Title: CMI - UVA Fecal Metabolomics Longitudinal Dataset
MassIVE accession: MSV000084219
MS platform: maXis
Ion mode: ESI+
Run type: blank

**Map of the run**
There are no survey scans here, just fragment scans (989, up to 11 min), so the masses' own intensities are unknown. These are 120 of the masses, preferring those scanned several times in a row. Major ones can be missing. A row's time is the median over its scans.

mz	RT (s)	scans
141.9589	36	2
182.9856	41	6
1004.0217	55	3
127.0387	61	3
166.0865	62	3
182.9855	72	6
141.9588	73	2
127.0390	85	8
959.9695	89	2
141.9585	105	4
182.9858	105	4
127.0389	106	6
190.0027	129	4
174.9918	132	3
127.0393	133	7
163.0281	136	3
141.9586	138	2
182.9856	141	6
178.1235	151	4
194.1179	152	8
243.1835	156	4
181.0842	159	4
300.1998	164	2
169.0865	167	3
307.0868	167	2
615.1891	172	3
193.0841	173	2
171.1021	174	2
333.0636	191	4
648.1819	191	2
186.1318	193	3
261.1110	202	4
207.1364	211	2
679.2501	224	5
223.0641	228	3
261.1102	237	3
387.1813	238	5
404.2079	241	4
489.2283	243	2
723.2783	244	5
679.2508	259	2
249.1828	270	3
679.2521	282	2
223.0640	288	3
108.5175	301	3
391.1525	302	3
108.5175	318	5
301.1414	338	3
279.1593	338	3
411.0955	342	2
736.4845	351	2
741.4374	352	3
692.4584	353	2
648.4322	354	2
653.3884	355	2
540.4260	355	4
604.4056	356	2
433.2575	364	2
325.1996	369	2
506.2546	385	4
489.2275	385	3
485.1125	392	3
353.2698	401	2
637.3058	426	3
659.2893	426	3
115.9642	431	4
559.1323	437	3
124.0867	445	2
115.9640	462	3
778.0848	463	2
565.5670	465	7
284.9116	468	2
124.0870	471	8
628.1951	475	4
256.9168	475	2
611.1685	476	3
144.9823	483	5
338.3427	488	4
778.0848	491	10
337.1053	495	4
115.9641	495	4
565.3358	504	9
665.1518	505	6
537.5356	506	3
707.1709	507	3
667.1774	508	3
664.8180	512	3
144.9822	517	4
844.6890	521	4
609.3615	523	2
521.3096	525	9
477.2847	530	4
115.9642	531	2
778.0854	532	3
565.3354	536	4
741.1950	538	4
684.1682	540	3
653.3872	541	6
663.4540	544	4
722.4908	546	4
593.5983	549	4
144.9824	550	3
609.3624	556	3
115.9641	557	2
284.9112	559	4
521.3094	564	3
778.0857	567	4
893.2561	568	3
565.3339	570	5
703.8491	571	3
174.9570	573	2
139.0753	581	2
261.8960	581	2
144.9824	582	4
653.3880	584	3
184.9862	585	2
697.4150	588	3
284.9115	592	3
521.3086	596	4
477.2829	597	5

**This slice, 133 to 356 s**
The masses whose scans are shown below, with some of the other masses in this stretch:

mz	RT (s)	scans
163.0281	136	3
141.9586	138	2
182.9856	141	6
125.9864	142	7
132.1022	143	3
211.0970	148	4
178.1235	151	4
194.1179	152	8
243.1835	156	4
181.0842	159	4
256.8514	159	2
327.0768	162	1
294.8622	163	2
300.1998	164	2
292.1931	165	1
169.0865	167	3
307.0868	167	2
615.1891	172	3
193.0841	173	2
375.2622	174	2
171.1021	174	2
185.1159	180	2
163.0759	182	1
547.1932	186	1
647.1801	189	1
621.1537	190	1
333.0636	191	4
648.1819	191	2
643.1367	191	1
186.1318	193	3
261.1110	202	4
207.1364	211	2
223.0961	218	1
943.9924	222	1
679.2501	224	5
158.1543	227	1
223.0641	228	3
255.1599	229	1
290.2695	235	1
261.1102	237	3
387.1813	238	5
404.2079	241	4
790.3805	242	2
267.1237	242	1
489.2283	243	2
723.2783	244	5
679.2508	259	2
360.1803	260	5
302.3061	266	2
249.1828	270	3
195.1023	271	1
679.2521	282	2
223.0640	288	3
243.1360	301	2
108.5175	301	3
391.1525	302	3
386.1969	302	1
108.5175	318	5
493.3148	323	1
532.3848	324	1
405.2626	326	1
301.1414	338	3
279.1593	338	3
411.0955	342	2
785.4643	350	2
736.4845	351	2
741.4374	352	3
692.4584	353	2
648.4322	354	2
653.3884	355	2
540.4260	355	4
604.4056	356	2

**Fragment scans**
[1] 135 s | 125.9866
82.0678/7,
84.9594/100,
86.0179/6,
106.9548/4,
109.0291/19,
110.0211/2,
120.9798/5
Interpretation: Likely inorganic or metal-containing ion. Confidence 0.80.

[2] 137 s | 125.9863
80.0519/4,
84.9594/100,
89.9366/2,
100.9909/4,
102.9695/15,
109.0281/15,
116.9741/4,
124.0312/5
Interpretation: Reads as calcium adduct ion (CaC3H4NO2+). Confidence 0.65.

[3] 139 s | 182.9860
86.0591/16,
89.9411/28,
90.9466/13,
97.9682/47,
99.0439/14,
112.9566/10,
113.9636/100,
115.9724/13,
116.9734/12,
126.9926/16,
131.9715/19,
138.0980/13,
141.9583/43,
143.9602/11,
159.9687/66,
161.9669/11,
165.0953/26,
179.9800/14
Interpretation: Likely inorganic or metal-containing ion. A better scan would help confirm this. Confidence 0.75.

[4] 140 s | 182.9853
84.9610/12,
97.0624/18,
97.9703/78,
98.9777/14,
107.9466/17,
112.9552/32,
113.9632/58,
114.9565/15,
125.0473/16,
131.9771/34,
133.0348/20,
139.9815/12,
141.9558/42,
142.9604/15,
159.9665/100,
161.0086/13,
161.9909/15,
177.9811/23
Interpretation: Likely inorganic or metal-containing ion. A better scan would help confirm this. Confidence 0.78.

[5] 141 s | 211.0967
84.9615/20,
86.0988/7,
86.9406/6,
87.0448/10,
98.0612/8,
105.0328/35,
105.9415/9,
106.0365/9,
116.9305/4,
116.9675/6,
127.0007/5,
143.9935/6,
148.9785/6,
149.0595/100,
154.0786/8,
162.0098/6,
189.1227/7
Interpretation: [M+H]+ of C11H14O4, probably 2-(2-Hydroxyethoxy)ethyl benzoate, O=C(OCCOCCO)c1ccccc1. Confidence 0.72.
Candidates for C11H14O4 [M+H]+, with the chance of each: 0.72 2-(2-Hydroxyethoxy)ethyl benzoate, O=C(OCCOCCO)c1ccccc1; 0.28 something else
Peaks: 149.0595 = C9H9O2+ (piece *CCOC(=O)c1ccccc1); 105.0328 = C7H5O+ benzoyl; 87.0448 = C4H7O2+ (C7H8O2 lost)

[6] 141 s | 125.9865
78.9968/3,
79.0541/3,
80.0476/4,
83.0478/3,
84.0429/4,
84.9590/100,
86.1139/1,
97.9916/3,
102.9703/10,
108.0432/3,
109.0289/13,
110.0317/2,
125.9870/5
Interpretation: Reads as calcium adduct ion (CaC3H4NO2+). Confidence 0.65.

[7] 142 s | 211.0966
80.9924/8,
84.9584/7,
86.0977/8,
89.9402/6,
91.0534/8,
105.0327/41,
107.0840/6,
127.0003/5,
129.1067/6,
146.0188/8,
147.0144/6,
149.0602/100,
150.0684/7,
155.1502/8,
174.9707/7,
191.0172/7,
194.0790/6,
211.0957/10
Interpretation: Ion C11H15O4+, likely [M+H]+ of C11H14O4; structure open. Confidence 0.86.
Candidates for C11H14O4 [M+H]+, with the chance of each: 0.38 2-(2-Hydroxyethoxy)ethyl benzoate, O=C(OCCOCCO)c1ccccc1; 0.62 something else
Peaks: 211.0957 = precursor; 149.0602 = C9H9O2+ (C2H6O2 lost); 105.0327 = C7H5O+ (C4H10O3 lost); 91.0534 = C7H7+ (C4H8O4 lost)

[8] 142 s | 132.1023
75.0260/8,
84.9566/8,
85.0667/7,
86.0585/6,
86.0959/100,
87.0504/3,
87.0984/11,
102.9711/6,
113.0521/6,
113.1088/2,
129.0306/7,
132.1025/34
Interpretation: Ion C6H14NO2+, likely [M+H]+ of C6H13NO2; structure open. Confidence 0.92. Class: Carboxylic acids and derivatives. A better scan would help confirm this.
Candidates for C6H13NO2 [M+H]+, with the chance of each: 0.09 2-(propylamino)propanoic acid, CCCNC(C)C(=O)O; 0.08 Leucine, CC(C)CC(N)C(=O)O; 0.83 something else
Peaks: 132.1025 = precursor; 86.0959 = C5H12N+ (CH2O2 lost)

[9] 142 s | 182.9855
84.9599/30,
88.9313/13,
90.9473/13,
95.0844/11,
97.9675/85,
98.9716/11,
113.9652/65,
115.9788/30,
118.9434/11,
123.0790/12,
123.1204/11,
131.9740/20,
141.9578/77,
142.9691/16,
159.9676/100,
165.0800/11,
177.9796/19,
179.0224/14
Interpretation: Likely inorganic or metal-containing ion. Confidence 0.80.

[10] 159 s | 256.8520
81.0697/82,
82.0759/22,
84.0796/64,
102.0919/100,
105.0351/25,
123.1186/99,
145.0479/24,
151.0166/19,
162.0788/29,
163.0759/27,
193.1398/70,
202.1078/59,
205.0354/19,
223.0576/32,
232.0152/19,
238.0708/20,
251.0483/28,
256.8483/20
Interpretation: No formula scored well. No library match.

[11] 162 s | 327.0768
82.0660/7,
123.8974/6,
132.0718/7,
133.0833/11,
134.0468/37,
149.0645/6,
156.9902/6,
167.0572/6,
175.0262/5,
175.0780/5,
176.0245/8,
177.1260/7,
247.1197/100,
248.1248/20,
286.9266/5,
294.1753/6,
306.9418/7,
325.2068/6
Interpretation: Mass differences fit SO3 to 247.1197. Small ions: 82.0660 C5H8N+. No formula scored well. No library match.

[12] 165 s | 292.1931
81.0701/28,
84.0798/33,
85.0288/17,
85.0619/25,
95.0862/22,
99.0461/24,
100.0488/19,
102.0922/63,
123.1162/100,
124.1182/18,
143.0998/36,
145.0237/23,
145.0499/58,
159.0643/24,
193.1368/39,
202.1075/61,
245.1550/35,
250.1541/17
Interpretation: Small ions: 102.0922 C5H12NO+, 95.0862 C7H11+, 85.0288 C4H5O2+, 84.0798 C5H10N+, 81.0701 C6H9+. No formula scored well. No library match.

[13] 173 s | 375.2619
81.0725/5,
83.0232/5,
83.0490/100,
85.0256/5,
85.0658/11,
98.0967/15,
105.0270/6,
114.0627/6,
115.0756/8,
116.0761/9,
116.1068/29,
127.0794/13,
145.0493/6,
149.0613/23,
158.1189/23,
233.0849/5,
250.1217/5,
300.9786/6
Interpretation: Small ions: 98.0967 C6H12N+, 85.0658 C5H9O+. No formula scored well. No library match.

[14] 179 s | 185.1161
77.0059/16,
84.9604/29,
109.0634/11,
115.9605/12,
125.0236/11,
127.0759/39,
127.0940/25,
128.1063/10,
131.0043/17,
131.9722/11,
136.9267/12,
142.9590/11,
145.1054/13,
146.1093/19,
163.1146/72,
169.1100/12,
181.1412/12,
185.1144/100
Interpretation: Small ions: 127.0759 C7H11O2+. No formula scored well. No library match.

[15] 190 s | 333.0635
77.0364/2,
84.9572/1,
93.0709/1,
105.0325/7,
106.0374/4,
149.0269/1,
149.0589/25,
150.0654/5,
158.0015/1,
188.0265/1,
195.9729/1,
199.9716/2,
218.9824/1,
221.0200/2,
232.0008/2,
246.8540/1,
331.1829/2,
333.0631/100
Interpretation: [M+Na]+ of C12H14N4O4S, probably Sulfadimethoxine, COc1cc(NS(=O)(=O)c2ccc(N)cc2)nc(OC)n1. Confidence 0.70. Class: Benzene and substituted derivatives. This ion alone may not settle the call.
Peaks: 333.0631 = precursor; 218.9824 = C7H4N2NaO3S+ (C5H10N2O lost); 158.0015 = C4H4N3O2S+ (C8H10NNaO2 lost); 150.0654 = C7H8N3O+ (C5H6NNaO3S lost); 149.0589 = C9H9O2+ (C3H5N4NaO2S lost); 149.0269 = C5H9O3S+ (C7H5N4NaO lost); 106.0374 = C3H5N3Na+; 93.0709 = C7H9+

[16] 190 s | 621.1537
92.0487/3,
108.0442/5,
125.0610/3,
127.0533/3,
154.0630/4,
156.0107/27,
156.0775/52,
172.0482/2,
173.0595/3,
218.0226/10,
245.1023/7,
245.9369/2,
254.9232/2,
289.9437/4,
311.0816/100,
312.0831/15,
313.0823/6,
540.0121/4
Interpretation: Comes out with scan 15, and together they fit one molecule, C12H14N4O4S, as [M+Na]+ there and [2M+H]+ here. The ion is then C24H29N8O8S2+.
Peaks: 156.0775 = C6H10N3O2+; 156.0107 = C6H6NO2S+; 108.0442 = C6H6NO+

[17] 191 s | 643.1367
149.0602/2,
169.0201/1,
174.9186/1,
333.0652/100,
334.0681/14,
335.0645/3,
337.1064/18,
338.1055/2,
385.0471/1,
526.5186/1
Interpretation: Appears at about the same time as scan 15, and the two masses fit one molecule, C12H14N4O4S, as [M+Na]+ there and [2M+Na]+ here. That would make the ion C24H28N8NaO8S2+.

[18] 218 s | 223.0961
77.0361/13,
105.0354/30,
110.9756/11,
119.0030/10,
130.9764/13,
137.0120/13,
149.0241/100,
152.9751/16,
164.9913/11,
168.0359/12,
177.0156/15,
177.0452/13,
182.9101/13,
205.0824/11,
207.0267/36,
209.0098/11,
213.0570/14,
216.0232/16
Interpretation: Ion C12H15O4+, likely [M+H]+ of C12H14O4; structure open. Much of the strong signal is not assigned to this ion.

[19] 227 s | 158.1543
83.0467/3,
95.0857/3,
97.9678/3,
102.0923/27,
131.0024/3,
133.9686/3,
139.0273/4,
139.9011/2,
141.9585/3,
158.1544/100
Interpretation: Ion C9H20NO+, likely [M+H]+ of C9H19NO; structure open. Confidence 0.91.
Peaks: 158.1544 = precursor; 102.0923 = C5H12NO+ (C4H8 lost); 95.0857 = C7H11+

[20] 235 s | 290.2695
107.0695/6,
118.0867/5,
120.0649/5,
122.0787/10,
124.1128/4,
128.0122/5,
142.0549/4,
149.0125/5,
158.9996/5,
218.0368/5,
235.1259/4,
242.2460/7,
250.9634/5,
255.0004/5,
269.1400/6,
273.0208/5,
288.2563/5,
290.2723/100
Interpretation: Small ions: 120.0649 C4H10NO3+, 118.0867 C5H12NO2+, 107.0695 C4H11O3+. No formula scored well. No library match.

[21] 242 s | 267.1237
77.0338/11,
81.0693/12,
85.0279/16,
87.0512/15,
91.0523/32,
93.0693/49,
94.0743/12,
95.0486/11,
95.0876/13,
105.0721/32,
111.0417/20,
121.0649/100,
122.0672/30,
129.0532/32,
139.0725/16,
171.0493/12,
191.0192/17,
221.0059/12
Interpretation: Ion formula probably C14H19O5+.

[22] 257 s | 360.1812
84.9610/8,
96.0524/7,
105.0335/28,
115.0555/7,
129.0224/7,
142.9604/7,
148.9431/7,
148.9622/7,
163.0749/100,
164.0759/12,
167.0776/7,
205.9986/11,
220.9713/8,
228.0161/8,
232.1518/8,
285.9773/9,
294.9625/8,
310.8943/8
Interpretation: Composition C20H26NO5+; not identified further. Confidence 0.91.
Peaks: 163.0749 = C10H11O2+ (C10H15NO3 lost); 105.0335 = C7H5O+

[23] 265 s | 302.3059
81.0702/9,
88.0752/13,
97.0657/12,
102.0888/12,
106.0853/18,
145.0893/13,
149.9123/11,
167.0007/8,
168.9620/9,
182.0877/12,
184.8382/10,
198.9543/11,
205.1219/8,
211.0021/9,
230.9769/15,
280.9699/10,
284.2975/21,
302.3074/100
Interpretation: Composition C18H40NO2+; not identified further.

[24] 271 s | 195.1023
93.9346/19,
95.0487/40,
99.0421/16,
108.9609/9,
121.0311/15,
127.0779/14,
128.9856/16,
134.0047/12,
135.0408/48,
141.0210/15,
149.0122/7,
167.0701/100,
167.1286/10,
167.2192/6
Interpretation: Ion C11H15O3+, likely [M+H]+ of C11H14O3; structure open.

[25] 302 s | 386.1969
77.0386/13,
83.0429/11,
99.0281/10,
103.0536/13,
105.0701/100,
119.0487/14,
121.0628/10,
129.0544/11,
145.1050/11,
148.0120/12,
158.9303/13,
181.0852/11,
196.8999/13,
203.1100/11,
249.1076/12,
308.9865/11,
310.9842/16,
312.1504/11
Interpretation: Ion formula probably C22H28NO5+. Confidence 0.57.
Peaks: 181.0852 = C10H13O3+; 129.0544 = C6H9O3+; 119.0487 = C8H7O+; 105.0701 = C8H9+; 103.0536 = C8H7+; 77.0386 = C6H5+

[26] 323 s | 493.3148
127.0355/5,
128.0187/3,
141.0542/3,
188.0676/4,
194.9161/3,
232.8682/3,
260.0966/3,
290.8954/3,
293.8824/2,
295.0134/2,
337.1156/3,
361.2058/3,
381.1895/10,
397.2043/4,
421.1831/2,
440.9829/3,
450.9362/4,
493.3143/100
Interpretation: Ion formula probably C26H46NaO7+. This spectrum alone may not be enough to confirm it.

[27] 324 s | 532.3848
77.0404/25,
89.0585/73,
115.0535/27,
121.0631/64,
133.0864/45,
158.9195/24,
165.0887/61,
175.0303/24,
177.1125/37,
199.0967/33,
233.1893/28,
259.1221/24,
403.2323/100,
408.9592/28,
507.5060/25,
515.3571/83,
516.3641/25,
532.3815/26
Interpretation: Ion formula probably C28H54NO8+.

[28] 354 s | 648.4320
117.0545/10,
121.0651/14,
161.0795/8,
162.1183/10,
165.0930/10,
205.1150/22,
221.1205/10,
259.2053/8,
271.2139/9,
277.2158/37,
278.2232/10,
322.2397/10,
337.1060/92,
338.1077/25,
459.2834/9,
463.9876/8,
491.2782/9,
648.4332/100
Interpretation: Small ions: 121.0651 C8H9O+, 117.0545 C5H9O3+. No formula scored well. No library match.

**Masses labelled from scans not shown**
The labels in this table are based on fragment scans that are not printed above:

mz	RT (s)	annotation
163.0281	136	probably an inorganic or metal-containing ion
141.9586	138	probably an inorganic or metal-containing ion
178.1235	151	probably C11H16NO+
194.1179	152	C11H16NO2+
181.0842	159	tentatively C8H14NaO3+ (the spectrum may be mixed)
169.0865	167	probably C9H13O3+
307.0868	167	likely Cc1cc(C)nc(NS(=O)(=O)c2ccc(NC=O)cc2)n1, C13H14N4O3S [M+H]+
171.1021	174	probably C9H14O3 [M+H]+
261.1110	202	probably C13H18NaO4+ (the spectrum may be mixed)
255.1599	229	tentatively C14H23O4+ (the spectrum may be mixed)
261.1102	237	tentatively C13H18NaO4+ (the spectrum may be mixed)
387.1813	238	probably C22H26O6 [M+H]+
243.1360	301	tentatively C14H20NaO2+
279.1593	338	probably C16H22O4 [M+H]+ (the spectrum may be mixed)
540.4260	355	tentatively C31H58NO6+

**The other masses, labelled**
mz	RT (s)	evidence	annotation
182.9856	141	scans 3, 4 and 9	probably an inorganic or metal-containing ion
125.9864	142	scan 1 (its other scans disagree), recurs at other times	probably an inorganic or metal-containing ion (perhaps background, or a peak's tail)
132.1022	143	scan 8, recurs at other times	probably C6H13NO2 [M+H]+ (perhaps background, or a peak's tail)
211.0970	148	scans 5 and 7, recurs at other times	likely 2-(2-Hydroxyethoxy)ethyl benzoate, C11H14O4 [M+H]+, usually a lab contaminant (perhaps background, or a peak's tail)
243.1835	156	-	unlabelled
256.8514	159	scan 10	unlabelled
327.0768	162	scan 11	unlabelled
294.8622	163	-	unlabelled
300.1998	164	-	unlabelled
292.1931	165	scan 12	unlabelled
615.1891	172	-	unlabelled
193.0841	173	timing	probably [M+Na]+ of the molecule that gives 171.1021 (C9H14O3)
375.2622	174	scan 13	unlabelled
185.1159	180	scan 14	unlabelled
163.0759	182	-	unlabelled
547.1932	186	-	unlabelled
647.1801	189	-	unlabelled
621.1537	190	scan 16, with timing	probably [2M+H]+ of the molecule that gives 333.0636 (likely Sulfadimethoxine), often an added standard
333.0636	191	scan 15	likely Sulfadimethoxine, C12H14N4O4S [M+Na]+, often an added standard
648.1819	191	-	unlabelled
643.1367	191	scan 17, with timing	probably [2M+Na]+ of the molecule that gives 333.0636 (likely Sulfadimethoxine), often an added standard
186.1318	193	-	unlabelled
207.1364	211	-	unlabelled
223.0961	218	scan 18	probably C12H14O4 [M+H]+ (the spectrum may be mixed)
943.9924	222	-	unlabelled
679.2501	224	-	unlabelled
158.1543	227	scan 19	probably C9H19NO [M+H]+
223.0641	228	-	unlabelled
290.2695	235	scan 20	unlabelled
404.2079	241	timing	probably [M+NH4]+ of the molecule that gives 387.1813 (C22H26O6)
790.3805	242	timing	probably [2M+NH4]+ of the molecule that gives 387.1813 (C22H26O6)
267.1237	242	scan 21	tentatively C14H19O5+
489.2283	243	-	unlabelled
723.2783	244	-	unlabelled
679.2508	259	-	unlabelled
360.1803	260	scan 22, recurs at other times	C20H26NO5+ (perhaps background, or a peak's tail)
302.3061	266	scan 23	probably C18H40NO2+
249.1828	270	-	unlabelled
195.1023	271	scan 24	probably C11H14O3 [M+H]+
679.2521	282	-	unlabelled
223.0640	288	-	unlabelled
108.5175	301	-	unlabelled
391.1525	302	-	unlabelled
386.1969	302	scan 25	tentatively C22H28NO5+
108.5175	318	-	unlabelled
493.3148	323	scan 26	tentatively C26H46NaO7+
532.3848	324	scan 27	tentatively C28H54NO8+
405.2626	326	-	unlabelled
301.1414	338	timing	probably [M+Na]+ of the molecule that gives 279.1593 (C16H22O4)
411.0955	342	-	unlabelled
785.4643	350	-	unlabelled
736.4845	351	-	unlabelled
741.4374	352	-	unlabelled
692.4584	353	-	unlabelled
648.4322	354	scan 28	unlabelled
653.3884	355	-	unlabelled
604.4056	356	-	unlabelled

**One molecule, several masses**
- At 174 s, 2 masses probably come from one molecule, C9H14O3: 171.1021 [M+H]+ and 193.0841 [M+Na]+.
- At 191 s, 3 masses probably come from one molecule, likely Sulfadimethoxine (C12H14N4O4S), often an added standard: 333.0636 [M+Na]+, 621.1537 [2M+H]+ and 643.1367 [2M+Na]+.
- At 238 s, 3 masses probably come from one molecule, C22H26O6: 387.1813 [M+H]+, 404.2079 [M+NH4]+ and 790.3805 [2M+NH4]+.
- At 338 s, 2 masses probably come from one molecule, C16H22O4: 279.1593 [M+H]+ and 301.1414 [M+Na]+.